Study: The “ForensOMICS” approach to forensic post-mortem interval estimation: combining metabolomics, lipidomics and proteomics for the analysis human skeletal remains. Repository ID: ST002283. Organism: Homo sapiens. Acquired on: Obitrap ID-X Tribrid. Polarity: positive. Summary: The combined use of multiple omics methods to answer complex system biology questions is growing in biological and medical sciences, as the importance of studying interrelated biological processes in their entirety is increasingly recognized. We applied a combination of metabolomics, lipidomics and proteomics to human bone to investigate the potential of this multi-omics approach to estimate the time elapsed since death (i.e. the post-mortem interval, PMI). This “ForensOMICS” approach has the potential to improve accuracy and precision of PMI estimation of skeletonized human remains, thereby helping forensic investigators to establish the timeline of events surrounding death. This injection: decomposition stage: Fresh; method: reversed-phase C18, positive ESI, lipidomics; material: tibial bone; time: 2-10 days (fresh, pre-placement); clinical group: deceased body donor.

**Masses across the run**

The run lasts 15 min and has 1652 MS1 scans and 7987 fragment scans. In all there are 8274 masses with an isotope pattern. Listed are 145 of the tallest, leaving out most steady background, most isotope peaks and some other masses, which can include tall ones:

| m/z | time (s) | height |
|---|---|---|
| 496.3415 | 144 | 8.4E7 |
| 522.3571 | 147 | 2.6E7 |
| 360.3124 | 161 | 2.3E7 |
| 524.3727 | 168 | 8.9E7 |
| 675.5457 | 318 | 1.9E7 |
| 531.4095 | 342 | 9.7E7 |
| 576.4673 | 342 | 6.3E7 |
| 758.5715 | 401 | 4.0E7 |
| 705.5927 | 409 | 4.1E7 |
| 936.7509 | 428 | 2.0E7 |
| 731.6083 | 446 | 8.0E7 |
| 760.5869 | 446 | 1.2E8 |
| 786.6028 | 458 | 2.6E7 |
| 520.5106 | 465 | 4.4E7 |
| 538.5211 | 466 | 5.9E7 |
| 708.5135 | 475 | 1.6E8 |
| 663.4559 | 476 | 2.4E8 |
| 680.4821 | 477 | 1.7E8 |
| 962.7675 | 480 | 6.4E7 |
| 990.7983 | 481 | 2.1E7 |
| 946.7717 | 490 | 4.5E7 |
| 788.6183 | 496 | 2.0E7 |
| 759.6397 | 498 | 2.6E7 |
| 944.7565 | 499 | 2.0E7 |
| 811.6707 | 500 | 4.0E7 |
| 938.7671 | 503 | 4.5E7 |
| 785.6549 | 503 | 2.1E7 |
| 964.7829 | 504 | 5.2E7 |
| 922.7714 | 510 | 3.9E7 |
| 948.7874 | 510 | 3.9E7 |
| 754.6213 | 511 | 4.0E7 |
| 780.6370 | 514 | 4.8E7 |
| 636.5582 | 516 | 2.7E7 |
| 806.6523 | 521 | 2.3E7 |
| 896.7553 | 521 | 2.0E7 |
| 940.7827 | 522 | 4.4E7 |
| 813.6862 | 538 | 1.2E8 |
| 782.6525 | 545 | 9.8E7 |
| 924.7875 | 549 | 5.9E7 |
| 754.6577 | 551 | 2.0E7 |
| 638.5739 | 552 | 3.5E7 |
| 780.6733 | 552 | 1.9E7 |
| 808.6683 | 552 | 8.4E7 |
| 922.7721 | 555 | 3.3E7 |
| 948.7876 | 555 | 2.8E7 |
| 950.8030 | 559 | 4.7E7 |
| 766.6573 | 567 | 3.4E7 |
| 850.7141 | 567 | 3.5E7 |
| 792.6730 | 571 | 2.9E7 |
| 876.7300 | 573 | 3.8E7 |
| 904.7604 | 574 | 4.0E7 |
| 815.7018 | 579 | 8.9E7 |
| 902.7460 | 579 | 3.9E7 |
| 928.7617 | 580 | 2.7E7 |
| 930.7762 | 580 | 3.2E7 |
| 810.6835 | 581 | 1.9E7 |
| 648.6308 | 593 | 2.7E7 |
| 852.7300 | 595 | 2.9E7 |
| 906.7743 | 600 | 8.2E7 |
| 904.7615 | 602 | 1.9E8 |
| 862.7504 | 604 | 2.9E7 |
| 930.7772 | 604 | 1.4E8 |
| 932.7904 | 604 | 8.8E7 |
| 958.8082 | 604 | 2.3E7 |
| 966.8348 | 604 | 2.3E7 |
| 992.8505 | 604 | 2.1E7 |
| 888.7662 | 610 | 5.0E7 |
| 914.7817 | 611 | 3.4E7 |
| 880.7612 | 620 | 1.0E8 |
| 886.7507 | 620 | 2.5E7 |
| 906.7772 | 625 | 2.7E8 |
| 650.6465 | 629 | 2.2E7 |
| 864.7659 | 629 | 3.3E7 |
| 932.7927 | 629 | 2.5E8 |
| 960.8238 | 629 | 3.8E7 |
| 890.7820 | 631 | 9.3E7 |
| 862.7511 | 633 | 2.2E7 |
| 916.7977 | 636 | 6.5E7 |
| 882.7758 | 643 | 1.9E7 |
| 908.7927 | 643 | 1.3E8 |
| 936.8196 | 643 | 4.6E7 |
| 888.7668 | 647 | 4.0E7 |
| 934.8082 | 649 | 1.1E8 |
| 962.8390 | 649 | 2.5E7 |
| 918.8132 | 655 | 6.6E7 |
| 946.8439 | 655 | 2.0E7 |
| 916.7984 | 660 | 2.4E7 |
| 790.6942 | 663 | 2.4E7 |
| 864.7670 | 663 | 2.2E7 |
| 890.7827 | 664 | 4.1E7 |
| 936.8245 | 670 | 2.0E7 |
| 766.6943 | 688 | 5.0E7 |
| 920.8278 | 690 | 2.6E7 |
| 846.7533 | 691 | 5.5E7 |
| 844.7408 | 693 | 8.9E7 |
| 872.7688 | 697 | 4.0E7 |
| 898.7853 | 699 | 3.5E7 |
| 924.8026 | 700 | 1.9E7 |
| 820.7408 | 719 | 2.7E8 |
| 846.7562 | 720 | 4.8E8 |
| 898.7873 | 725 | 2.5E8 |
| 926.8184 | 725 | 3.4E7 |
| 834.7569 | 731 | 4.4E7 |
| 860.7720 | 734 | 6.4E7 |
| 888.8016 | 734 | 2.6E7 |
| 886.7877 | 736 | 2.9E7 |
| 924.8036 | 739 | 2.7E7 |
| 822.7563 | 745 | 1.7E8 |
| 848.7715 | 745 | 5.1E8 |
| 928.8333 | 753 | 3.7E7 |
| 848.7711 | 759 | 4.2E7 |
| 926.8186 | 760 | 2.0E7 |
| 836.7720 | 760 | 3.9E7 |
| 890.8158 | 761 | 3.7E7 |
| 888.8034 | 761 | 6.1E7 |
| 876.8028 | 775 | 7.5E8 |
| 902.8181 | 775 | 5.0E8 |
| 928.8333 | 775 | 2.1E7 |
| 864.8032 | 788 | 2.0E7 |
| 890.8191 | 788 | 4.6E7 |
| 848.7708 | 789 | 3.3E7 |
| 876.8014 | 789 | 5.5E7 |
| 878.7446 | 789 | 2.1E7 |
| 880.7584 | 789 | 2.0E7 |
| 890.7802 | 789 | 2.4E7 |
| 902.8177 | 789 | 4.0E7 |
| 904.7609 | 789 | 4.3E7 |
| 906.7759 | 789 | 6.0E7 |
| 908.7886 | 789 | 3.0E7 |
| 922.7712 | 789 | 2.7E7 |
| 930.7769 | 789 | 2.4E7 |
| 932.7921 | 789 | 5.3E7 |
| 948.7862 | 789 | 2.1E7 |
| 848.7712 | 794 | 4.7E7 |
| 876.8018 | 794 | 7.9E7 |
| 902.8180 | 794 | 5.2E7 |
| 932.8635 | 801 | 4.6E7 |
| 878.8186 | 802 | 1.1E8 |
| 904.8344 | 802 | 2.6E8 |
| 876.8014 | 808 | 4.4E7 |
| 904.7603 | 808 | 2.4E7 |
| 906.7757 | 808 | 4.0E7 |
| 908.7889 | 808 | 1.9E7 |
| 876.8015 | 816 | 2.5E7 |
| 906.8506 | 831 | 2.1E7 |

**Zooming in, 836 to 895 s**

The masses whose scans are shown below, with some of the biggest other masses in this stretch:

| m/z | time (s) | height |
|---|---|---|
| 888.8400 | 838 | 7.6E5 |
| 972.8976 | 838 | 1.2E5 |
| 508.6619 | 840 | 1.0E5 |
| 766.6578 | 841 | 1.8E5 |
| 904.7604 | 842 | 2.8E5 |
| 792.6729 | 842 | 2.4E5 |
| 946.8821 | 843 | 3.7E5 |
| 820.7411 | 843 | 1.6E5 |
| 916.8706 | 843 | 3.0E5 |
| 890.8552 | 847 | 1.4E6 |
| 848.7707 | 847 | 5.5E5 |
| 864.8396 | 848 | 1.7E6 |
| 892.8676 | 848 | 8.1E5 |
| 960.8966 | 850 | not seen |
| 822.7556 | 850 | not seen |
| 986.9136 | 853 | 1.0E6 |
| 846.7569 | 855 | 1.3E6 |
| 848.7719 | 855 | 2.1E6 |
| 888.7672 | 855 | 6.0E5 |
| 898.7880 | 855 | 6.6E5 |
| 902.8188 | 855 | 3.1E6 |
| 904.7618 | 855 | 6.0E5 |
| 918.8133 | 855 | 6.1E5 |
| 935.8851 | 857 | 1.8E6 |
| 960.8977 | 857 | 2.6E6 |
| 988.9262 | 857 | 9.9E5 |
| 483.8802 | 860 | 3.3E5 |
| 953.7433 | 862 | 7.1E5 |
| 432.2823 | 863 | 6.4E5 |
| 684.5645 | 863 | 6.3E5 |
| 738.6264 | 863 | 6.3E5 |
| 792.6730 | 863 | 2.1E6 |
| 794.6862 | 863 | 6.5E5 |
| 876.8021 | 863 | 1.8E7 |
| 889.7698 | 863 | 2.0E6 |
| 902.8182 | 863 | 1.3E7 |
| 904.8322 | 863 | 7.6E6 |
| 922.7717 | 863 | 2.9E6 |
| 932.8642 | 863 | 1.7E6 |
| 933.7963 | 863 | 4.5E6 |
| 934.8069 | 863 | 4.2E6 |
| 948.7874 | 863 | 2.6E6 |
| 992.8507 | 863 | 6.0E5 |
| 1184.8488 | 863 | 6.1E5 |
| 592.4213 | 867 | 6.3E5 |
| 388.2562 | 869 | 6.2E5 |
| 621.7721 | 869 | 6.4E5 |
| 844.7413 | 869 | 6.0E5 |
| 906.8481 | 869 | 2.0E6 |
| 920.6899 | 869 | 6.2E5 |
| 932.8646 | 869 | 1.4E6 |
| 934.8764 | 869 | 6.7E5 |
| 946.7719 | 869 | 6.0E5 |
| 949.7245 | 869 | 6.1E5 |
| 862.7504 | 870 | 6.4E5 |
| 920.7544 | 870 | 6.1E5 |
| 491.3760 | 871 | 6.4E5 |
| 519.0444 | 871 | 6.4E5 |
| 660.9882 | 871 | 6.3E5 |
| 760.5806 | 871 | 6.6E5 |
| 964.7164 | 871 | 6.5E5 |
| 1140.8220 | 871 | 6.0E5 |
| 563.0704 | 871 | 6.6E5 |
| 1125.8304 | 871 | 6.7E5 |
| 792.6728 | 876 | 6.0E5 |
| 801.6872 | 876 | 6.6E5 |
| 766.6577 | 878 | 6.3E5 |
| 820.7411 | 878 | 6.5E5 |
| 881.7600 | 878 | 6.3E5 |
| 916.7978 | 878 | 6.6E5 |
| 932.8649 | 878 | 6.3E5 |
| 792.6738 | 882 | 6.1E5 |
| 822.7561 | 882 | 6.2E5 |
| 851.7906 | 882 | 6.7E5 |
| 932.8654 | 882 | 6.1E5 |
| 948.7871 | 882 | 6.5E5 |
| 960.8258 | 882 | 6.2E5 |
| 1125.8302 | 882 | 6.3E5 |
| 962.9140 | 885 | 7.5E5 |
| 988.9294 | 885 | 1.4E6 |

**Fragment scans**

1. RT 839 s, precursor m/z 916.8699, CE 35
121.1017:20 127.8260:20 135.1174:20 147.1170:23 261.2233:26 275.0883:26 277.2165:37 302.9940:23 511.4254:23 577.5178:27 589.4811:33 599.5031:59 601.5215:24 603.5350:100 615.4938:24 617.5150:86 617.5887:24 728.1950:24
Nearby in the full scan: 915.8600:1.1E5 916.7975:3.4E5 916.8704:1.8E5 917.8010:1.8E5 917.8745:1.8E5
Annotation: Ion formula C59H114NO5+; adduct and structure open. A better scan would help confirm this. Much of the strong signal is not assigned to this ion. The spectrum may be mixed.

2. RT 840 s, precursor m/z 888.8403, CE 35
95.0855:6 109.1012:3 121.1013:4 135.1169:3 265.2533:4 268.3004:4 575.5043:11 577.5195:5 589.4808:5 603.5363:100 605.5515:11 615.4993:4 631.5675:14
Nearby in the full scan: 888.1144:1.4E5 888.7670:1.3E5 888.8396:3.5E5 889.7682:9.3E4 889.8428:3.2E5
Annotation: Best ion formula, uncertain: C57H110NO5+.
Peak assignments: 95.0855 = C7H11+; 265.2533 = C18H33O+; 268.3004 = C18H38N+; 575.5043 = C37H67O4+; 577.5195 = C37H69O4+; 603.5363 = C39H71O4+; 605.5515 = C39H73O4+; 631.5675 = C41H75O4+

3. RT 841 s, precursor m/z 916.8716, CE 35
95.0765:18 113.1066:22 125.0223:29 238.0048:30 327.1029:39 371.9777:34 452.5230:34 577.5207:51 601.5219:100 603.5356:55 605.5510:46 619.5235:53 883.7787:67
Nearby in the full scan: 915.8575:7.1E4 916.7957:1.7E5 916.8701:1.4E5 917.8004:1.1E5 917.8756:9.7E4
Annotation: Ion formula C59H114NO5+; adduct and structure open. A better scan would help confirm this. The spectrum may be mixed.

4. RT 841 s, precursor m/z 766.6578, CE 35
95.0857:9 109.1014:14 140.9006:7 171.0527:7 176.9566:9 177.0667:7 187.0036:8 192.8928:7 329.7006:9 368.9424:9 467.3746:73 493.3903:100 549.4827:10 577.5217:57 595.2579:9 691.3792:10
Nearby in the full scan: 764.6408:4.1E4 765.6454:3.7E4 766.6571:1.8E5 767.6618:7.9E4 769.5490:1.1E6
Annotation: Best ion formula, uncertain: C46H88NO7+.
Peak assignments: 95.0857 = C7H11+; 109.1014 = C8H13+; 467.3746 = C28H51O5+; 493.3903 = C30H53O5+; 577.5217 = C37H69O4+

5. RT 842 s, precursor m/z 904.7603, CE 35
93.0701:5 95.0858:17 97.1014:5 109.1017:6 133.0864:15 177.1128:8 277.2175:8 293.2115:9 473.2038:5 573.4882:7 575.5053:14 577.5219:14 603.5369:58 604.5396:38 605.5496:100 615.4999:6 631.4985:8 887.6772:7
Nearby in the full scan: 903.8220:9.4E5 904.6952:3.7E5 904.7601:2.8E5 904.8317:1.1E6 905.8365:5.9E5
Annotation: Best ion formula, uncertain: C55H102NO8+. (p = 0.56) The spectrum may be mixed.
Peak assignments: 93.0701 = C7H9+; 95.0858 = C7H11+; 97.1014 = C7H13+; 109.1017 = C8H13+; 277.2175 = C18H29O2+; 293.2115 = C18H29O3+; 573.4882 = C37H65O4+; 575.5053 = C37H67O4+; 577.5219 = C37H69O4+; 603.5369 = C39H71O4+; 605.5496 = C39H73O4+; 615.4999 = C39H67O5+

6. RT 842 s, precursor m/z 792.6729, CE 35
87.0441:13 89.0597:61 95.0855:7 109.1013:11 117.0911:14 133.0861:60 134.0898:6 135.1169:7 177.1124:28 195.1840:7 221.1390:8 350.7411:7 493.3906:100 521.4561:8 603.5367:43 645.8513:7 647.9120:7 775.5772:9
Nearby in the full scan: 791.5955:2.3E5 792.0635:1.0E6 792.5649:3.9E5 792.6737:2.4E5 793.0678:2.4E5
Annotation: Best ion formula, uncertain: C48H90NO7+. The spectrum may be mixed.
Peak assignments: 87.0441 = C4H7O2+; 95.0855 = C7H11+; 109.1013 = C8H13+; 117.0911 = C6H13O2+; 493.3906 = C30H53O5+; 521.4561 = C33H61O4+; 603.5367 = C39H71O4+

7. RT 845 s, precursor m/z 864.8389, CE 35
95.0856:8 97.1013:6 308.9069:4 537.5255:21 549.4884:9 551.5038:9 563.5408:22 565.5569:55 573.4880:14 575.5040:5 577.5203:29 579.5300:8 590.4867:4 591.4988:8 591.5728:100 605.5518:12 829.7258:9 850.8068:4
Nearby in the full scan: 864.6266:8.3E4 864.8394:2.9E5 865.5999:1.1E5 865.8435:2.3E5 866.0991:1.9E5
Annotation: Best ion formula, uncertain: C55H110NO5+.
Peak assignments: 95.0856 = C7H11+; 97.1013 = C7H13+; 537.5255 = C35H69O3+; 551.5038 = C35H67O4+; 563.5408 = C37H71O3+; 565.5569 = C37H73O3+; 591.5728 = C39H75O3+

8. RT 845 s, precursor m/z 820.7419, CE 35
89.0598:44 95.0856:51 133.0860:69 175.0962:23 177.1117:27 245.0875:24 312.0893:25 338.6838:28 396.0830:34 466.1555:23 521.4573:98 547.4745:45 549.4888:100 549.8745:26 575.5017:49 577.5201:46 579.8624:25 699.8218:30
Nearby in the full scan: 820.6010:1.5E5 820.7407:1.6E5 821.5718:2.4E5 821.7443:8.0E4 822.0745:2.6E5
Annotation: Best ion formula, uncertain: C51H98NO6+.
Peak assignments: 95.0856 = C7H11+; 175.0962 = C8H15O4+; 521.4573 = C33H61O4+; 547.4745 = C35H63O4+; 549.4888 = C35H65O4+; 575.5017 = C37H67O4+; 577.5201 = C37H69O4+

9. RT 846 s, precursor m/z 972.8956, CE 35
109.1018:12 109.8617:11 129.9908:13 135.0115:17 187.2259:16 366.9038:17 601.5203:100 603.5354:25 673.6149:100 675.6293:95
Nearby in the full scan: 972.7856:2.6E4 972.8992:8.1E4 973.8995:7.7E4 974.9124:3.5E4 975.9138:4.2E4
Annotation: Lipid: TG 59:3 (C62H114O6, [M+NH4]+).
Peak assignments: 109.1018 = C8H13+; 129.9908 = C4H2O5+•; 601.5203 = C39H69O4+; 603.5354 = C39H71O4+; 673.6149 = C44H81O4+; 675.6293 = C44H83O4+

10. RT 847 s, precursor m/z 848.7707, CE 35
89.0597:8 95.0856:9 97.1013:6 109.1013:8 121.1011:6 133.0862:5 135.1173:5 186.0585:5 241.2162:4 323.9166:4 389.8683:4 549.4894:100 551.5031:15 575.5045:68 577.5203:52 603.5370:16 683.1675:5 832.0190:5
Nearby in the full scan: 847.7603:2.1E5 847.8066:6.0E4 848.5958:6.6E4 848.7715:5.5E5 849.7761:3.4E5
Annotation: Level 3: TG 50:2 | C53H98O6 | [M+NH4]+.
Peak assignments: 95.0856 = C7H11+; 97.1013 = C7H13+; 109.1013 = C8H13+; 241.2162 = C15H29O2+; 549.4894 = C35H65O4+; 551.5031 = C35H67O4+; 575.5045 = C37H67O4+; 577.5203 = C37H69O4+; 603.5370 = C39H71O4+

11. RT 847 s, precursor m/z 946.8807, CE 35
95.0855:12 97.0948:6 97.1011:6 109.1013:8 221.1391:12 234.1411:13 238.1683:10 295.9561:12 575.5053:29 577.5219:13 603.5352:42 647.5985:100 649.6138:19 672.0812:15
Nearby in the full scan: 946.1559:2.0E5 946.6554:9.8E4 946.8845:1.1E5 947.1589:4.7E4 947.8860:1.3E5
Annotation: Best ion formula, uncertain: C60H116NO6+.
Peak assignments: 95.0855 = C7H11+; 97.1011 = C7H13+; 109.1013 = C8H13+; 234.1411 = C18H18+•; 575.5053 = C37H67O4+; 577.5219 = C37H69O4+; 603.5352 = C39H71O4+; 647.5985 = C42H79O4+; 649.6138 = C42H81O4+

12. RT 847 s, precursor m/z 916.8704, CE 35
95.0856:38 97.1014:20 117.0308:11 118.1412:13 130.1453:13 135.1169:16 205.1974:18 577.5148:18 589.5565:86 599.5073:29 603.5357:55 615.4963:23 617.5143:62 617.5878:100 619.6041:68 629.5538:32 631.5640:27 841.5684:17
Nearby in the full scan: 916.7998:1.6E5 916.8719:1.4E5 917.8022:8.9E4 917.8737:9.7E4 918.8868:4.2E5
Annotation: Ion C59H114NO5+, likely [M+NH4]+ of C59H110O5; structure open. (p = 0.94). Class: Glycerolipids.
Peak assignments: 95.0856 = C7H11+; 97.1014 = C7H13+; 589.5565 = C39H73O3+; 603.5357 = C39H71O4+; 617.5878 = C41H77O3+; 619.6041 = C41H79O3+; 631.5640 = C41H75O4+

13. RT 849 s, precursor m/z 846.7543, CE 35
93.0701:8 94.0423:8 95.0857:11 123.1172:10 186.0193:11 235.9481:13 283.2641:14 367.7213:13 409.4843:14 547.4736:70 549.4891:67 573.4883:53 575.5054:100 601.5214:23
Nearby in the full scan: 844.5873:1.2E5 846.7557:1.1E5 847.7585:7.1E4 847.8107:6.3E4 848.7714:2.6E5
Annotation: [M+NH4]+ of TG 50:3, C53H96O6 (rule-based lipid annotation).
Peak assignments: 93.0701 = C7H9+; 95.0857 = C7H11+; 123.1172 = C9H15+; 283.2641 = C18H35O2+; 547.4736 = C35H63O4+; 549.4891 = C35H65O4+; 573.4883 = C37H65O4+; 575.5054 = C37H67O4+; 601.5214 = C39H69O4+

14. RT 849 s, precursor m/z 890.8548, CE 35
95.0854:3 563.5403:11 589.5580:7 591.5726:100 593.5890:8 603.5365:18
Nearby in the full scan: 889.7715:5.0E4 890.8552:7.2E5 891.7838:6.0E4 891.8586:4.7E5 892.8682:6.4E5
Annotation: Ion C57H112NO5+, likely [M+NH4]+ of C57H108O5; structure open. (p = 0.98). Class: Glycerolipids.
Peak assignments: 563.5403 = C37H71O3+; 589.5580 = C39H73O3+; 591.5726 = C39H75O3+; 593.5890 = C39H77O3+

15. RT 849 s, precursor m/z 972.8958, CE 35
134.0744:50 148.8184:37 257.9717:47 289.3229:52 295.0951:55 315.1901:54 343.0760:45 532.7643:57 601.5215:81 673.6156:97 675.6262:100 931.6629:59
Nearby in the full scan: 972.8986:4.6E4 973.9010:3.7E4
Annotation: [M+NH4]+ of TG 59:3, C62H114O6 (rule-based lipid annotation).
Peak assignments: 601.5215 = C39H69O4+; 673.6156 = C44H81O4+; 675.6262 = C44H83O4+

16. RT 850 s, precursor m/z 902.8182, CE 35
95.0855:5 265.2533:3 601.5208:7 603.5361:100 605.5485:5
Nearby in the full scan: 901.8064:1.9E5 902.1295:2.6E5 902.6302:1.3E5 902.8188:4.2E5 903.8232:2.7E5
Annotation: [M+NH4]+ of TG 54:3, C57H104O6 (rule-based lipid annotation).
Peak assignments: 95.0855 = C7H11+; 601.5208 = C39H69O4+; 603.5361 = C39H71O4+; 605.5485 = C39H73O4+

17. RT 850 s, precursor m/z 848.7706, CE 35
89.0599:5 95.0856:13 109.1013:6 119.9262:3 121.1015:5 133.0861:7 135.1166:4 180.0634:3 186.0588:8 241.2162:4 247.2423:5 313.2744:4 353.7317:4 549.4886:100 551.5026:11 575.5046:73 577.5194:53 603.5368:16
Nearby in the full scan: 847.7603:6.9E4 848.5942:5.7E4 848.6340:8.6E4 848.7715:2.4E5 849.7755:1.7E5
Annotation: triacylglycerol; TG 50:2; C53H98O6; [M+NH4]+. Sum composition; the individual chains are not resolved.
Peak assignments: 95.0856 = C7H11+; 109.1013 = C8H13+; 241.2162 = C15H29O2+; 247.2423 = C18H31+; 549.4886 = C35H65O4+; 551.5026 = C35H67O4+; 575.5046 = C37H67O4+; 577.5194 = C37H69O4+; 603.5368 = C39H71O4+

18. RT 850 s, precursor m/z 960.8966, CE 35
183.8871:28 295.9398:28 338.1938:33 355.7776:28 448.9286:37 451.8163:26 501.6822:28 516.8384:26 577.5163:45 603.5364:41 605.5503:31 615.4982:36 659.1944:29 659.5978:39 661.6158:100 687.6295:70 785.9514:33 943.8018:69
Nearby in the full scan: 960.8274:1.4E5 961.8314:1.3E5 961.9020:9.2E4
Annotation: triacylglycerol; TG 58:2; C61H114O6; [M+NH4]+. Sum composition; the individual chains are not resolved.
Peak assignments: 603.5364 = C39H71O4+; 605.5503 = C39H73O4+; 659.5978 = C43H79O4+; 661.6158 = C43H81O4+; 687.6295 = C45H83O4+

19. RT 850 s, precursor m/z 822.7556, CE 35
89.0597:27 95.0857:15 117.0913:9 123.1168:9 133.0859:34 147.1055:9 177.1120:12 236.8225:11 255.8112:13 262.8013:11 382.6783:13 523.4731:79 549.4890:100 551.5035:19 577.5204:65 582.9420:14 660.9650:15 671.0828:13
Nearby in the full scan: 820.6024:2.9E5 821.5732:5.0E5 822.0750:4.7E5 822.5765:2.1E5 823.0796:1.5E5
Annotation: Level 3: TG 48:1 | C51H96O6 | [M+NH4]+.
Peak assignments: 95.0857 = C7H11+; 117.0913 = C6H13O2+; 123.1168 = C9H15+; 523.4731 = C33H63O4+; 549.4890 = C35H65O4+; 551.5035 = C35H67O4+; 577.5204 = C37H69O4+

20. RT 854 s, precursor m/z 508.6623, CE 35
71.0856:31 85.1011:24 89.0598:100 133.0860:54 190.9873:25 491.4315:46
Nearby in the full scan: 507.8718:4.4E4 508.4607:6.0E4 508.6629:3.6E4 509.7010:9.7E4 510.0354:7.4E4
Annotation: Low-mass fragments fit 133.0860 C6H13O3+, 89.0598 C4H9O2+, 85.1011 C6H13+, 71.0856 C5H11+. Often a marker: 133.0860 (polyethylene glycol unit), 89.0598 (polyethylene glycol unit); isomers are possible. The spectrum may be mixed.

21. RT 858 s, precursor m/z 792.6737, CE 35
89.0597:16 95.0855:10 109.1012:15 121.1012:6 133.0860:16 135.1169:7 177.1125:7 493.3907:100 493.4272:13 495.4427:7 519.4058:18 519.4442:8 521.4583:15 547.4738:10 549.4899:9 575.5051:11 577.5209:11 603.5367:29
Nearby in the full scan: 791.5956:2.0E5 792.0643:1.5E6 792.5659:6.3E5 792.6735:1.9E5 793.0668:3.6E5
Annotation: Best ion formula, uncertain: C48H90NO7+. The spectrum may be mixed.
Peak assignments: 95.0855 = C7H11+; 109.1012 = C8H13+; 493.3907 = C30H53O5+; 493.4272 = C31H57O4+; 495.4427 = C31H59O4+; 519.4058 = C32H55O5+; 521.4583 = C33H61O4+; 547.4738 = C35H63O4+; 549.4899 = C35H65O4+; 575.5051 = C37H67O4+; 577.5209 = C37H69O4+; 603.5367 = C39H71O4+

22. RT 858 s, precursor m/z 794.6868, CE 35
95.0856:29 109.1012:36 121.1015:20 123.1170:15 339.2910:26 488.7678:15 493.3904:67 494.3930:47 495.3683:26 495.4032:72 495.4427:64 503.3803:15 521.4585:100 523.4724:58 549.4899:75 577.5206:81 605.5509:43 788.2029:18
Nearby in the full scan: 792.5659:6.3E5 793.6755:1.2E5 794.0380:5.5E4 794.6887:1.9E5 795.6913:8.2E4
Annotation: Low-mass fragments fit 123.1170 C9H15+, 109.1012 C8H13+, 95.0856 C7H11+.

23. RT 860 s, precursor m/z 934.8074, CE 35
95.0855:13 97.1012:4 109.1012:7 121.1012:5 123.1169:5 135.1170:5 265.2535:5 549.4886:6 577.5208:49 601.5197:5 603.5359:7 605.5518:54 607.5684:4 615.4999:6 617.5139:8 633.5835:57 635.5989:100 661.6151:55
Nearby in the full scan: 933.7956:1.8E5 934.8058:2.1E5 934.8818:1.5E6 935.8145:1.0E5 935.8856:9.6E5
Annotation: Best ion formula, uncertain: C57H108NO8+. The spectrum may be mixed.
Peak assignments: 95.0855 = C7H11+; 97.1012 = C7H13+; 109.1012 = C8H13+; 123.1169 = C9H15+; 265.2535 = C18H33O+; 549.4886 = C35H65O4+; 577.5208 = C37H69O4+; 601.5197 = C39H69O4+; 603.5359 = C39H71O4+; 605.5518 = C39H73O4+; 607.5684 = C39H75O4+; 617.5139 = C39H69O5+; 633.5835 = C41H77O4+; 635.5989 = C41H79O4+; 661.6151 = C43H81O4+

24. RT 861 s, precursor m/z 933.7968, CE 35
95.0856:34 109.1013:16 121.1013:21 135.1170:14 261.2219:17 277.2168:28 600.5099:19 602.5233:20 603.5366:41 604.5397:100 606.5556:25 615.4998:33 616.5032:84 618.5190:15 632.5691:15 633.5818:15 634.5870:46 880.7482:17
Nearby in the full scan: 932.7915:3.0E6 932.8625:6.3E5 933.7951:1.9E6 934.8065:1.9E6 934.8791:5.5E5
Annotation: Ion formula C57H106NO8+; adduct and structure open. What was isolated is the M+1 isotope of that ion. (p = 0.95)

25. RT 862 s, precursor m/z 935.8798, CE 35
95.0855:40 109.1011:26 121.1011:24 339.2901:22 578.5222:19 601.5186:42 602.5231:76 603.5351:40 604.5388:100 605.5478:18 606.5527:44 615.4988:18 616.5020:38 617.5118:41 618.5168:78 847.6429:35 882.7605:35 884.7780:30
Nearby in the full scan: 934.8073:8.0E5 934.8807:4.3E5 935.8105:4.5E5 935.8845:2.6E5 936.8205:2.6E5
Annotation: Low-mass fragments fit 109.1011 C8H13+, 95.0855 C7H11+. The spectrum may be mixed.

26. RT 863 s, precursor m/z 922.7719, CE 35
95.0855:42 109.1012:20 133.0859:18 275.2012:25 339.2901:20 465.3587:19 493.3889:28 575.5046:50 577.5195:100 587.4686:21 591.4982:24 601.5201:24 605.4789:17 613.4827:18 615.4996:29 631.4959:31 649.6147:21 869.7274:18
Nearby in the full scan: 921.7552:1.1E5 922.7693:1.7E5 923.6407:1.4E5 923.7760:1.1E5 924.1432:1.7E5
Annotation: Low-mass fragments fit 133.0859 C6H13O3+, 109.1012 C8H13+, 95.0855 C7H11+. Often a marker: 133.0859 (polyethylene glycol unit); isomers are possible.

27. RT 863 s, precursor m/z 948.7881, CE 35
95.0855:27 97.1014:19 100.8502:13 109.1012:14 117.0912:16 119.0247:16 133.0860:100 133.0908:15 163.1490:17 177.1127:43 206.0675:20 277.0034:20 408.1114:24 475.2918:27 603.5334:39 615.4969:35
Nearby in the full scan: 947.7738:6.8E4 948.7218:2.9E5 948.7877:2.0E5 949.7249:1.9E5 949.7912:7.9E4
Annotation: Low-mass fragments fit 133.0860 C6H13O3+, 117.0912 C6H13O2+, 109.1012 C8H13+, 97.1014 C7H13+, 95.0855 C7H11+. Often a marker: 133.0860 (polyethylene glycol unit); isomers are possible. The spectrum may be mixed.

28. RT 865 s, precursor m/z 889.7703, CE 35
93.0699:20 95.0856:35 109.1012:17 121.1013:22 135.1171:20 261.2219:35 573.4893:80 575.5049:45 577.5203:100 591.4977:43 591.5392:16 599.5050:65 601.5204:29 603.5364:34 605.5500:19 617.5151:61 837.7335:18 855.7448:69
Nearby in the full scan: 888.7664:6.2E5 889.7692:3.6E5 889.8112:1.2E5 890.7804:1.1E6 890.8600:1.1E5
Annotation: Best ion formula, uncertain: C55H102NO7+.

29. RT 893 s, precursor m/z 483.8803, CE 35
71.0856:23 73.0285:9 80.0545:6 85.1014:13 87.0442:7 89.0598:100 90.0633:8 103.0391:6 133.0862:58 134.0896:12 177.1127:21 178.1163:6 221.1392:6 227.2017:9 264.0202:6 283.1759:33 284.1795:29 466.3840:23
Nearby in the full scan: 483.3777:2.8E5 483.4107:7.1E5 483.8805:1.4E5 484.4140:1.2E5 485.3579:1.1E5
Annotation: Low-mass fragments fit 133.0862 C6H13O3+, 103.0391 C4H7O3+, 89.0598 C4H9O2+, 87.0442 C4H7O2+, 85.1014 C6H13+, 73.0285 C3H5O2+, 71.0856 C5H11+. Often a marker: 133.0862 (polyethylene glycol unit), 89.0598 (polyethylene glycol unit); isomers are possible. The spectrum may be mixed.

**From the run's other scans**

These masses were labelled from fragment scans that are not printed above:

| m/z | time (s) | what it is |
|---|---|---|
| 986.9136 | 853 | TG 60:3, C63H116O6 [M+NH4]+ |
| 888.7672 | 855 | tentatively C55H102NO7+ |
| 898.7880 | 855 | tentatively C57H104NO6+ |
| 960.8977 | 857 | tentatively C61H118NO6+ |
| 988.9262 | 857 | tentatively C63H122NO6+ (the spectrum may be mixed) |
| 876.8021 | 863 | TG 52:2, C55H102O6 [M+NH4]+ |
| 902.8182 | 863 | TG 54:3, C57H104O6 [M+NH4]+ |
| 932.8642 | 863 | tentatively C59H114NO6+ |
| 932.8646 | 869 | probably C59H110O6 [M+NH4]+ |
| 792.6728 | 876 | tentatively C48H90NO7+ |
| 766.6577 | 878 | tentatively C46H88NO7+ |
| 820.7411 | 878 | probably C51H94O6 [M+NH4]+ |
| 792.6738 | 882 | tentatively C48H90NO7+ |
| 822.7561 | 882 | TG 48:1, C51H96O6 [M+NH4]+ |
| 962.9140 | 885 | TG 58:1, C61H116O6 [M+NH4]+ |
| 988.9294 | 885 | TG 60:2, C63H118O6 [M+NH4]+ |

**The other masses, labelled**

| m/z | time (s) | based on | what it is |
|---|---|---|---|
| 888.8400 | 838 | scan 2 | tentatively C57H110NO5+ |
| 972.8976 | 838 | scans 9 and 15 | TG 59:3, C62H114O6 [M+NH4]+ |
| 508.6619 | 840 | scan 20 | unlabelled |
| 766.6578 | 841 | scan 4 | tentatively C46H88NO7+ |
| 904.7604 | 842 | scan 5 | tentatively C55H102NO8+ (the spectrum may be mixed) |
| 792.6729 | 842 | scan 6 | tentatively C48H90NO7+ (the spectrum may be mixed) |
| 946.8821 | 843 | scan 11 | tentatively C60H116NO6+ |
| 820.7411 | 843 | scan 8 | tentatively C51H98NO6+ |
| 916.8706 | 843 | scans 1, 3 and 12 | probably C59H110O5 [M+NH4]+ |
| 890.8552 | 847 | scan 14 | probably C57H108O5 [M+NH4]+ |
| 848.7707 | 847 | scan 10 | TG 50:2, C53H98O6 [M+NH4]+ |
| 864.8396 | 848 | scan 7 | tentatively C55H110NO5+ |
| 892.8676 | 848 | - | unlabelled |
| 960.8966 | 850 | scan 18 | TG 58:2, C61H114O6 [M+NH4]+ (not in the survey scan, so doubtful) |
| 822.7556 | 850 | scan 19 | TG 48:1, C51H96O6 [M+NH4]+ (not in the survey scan, so doubtful) |
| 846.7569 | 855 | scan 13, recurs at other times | TG 50:3, C53H96O6 [M+NH4]+ (perhaps background, or a peak's tail) |
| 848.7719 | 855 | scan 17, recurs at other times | TG 50:2, C53H98O6 [M+NH4]+ (perhaps background, or a peak's tail) |
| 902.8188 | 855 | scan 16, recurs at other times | TG 54:3, C57H104O6 [M+NH4]+ (perhaps background, or a peak's tail) |
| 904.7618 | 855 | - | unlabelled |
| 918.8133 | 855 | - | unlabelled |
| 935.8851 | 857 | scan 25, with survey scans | probably an isotope peak of 934.8813 |
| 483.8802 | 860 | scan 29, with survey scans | probably an isotope peak of 483.3779 |
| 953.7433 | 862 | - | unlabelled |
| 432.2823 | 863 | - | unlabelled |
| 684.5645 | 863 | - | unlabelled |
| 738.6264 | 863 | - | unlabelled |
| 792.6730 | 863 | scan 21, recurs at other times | tentatively C48H90NO7+ (the spectrum may be mixed) (perhaps background, or a peak's tail) |
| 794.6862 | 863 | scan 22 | unlabelled |
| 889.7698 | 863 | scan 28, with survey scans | probably an isotope peak of 888.7664 |
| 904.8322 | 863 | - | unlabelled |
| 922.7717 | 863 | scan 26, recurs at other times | unlabelled (perhaps background, or a peak's tail) |
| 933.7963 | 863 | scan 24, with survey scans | probably an isotope peak of 932.7928 |
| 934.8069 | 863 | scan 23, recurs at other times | tentatively C57H108NO8+ (the spectrum may be mixed) (perhaps background, or a peak's tail) |
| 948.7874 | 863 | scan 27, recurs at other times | unlabelled (perhaps background, or a peak's tail) |
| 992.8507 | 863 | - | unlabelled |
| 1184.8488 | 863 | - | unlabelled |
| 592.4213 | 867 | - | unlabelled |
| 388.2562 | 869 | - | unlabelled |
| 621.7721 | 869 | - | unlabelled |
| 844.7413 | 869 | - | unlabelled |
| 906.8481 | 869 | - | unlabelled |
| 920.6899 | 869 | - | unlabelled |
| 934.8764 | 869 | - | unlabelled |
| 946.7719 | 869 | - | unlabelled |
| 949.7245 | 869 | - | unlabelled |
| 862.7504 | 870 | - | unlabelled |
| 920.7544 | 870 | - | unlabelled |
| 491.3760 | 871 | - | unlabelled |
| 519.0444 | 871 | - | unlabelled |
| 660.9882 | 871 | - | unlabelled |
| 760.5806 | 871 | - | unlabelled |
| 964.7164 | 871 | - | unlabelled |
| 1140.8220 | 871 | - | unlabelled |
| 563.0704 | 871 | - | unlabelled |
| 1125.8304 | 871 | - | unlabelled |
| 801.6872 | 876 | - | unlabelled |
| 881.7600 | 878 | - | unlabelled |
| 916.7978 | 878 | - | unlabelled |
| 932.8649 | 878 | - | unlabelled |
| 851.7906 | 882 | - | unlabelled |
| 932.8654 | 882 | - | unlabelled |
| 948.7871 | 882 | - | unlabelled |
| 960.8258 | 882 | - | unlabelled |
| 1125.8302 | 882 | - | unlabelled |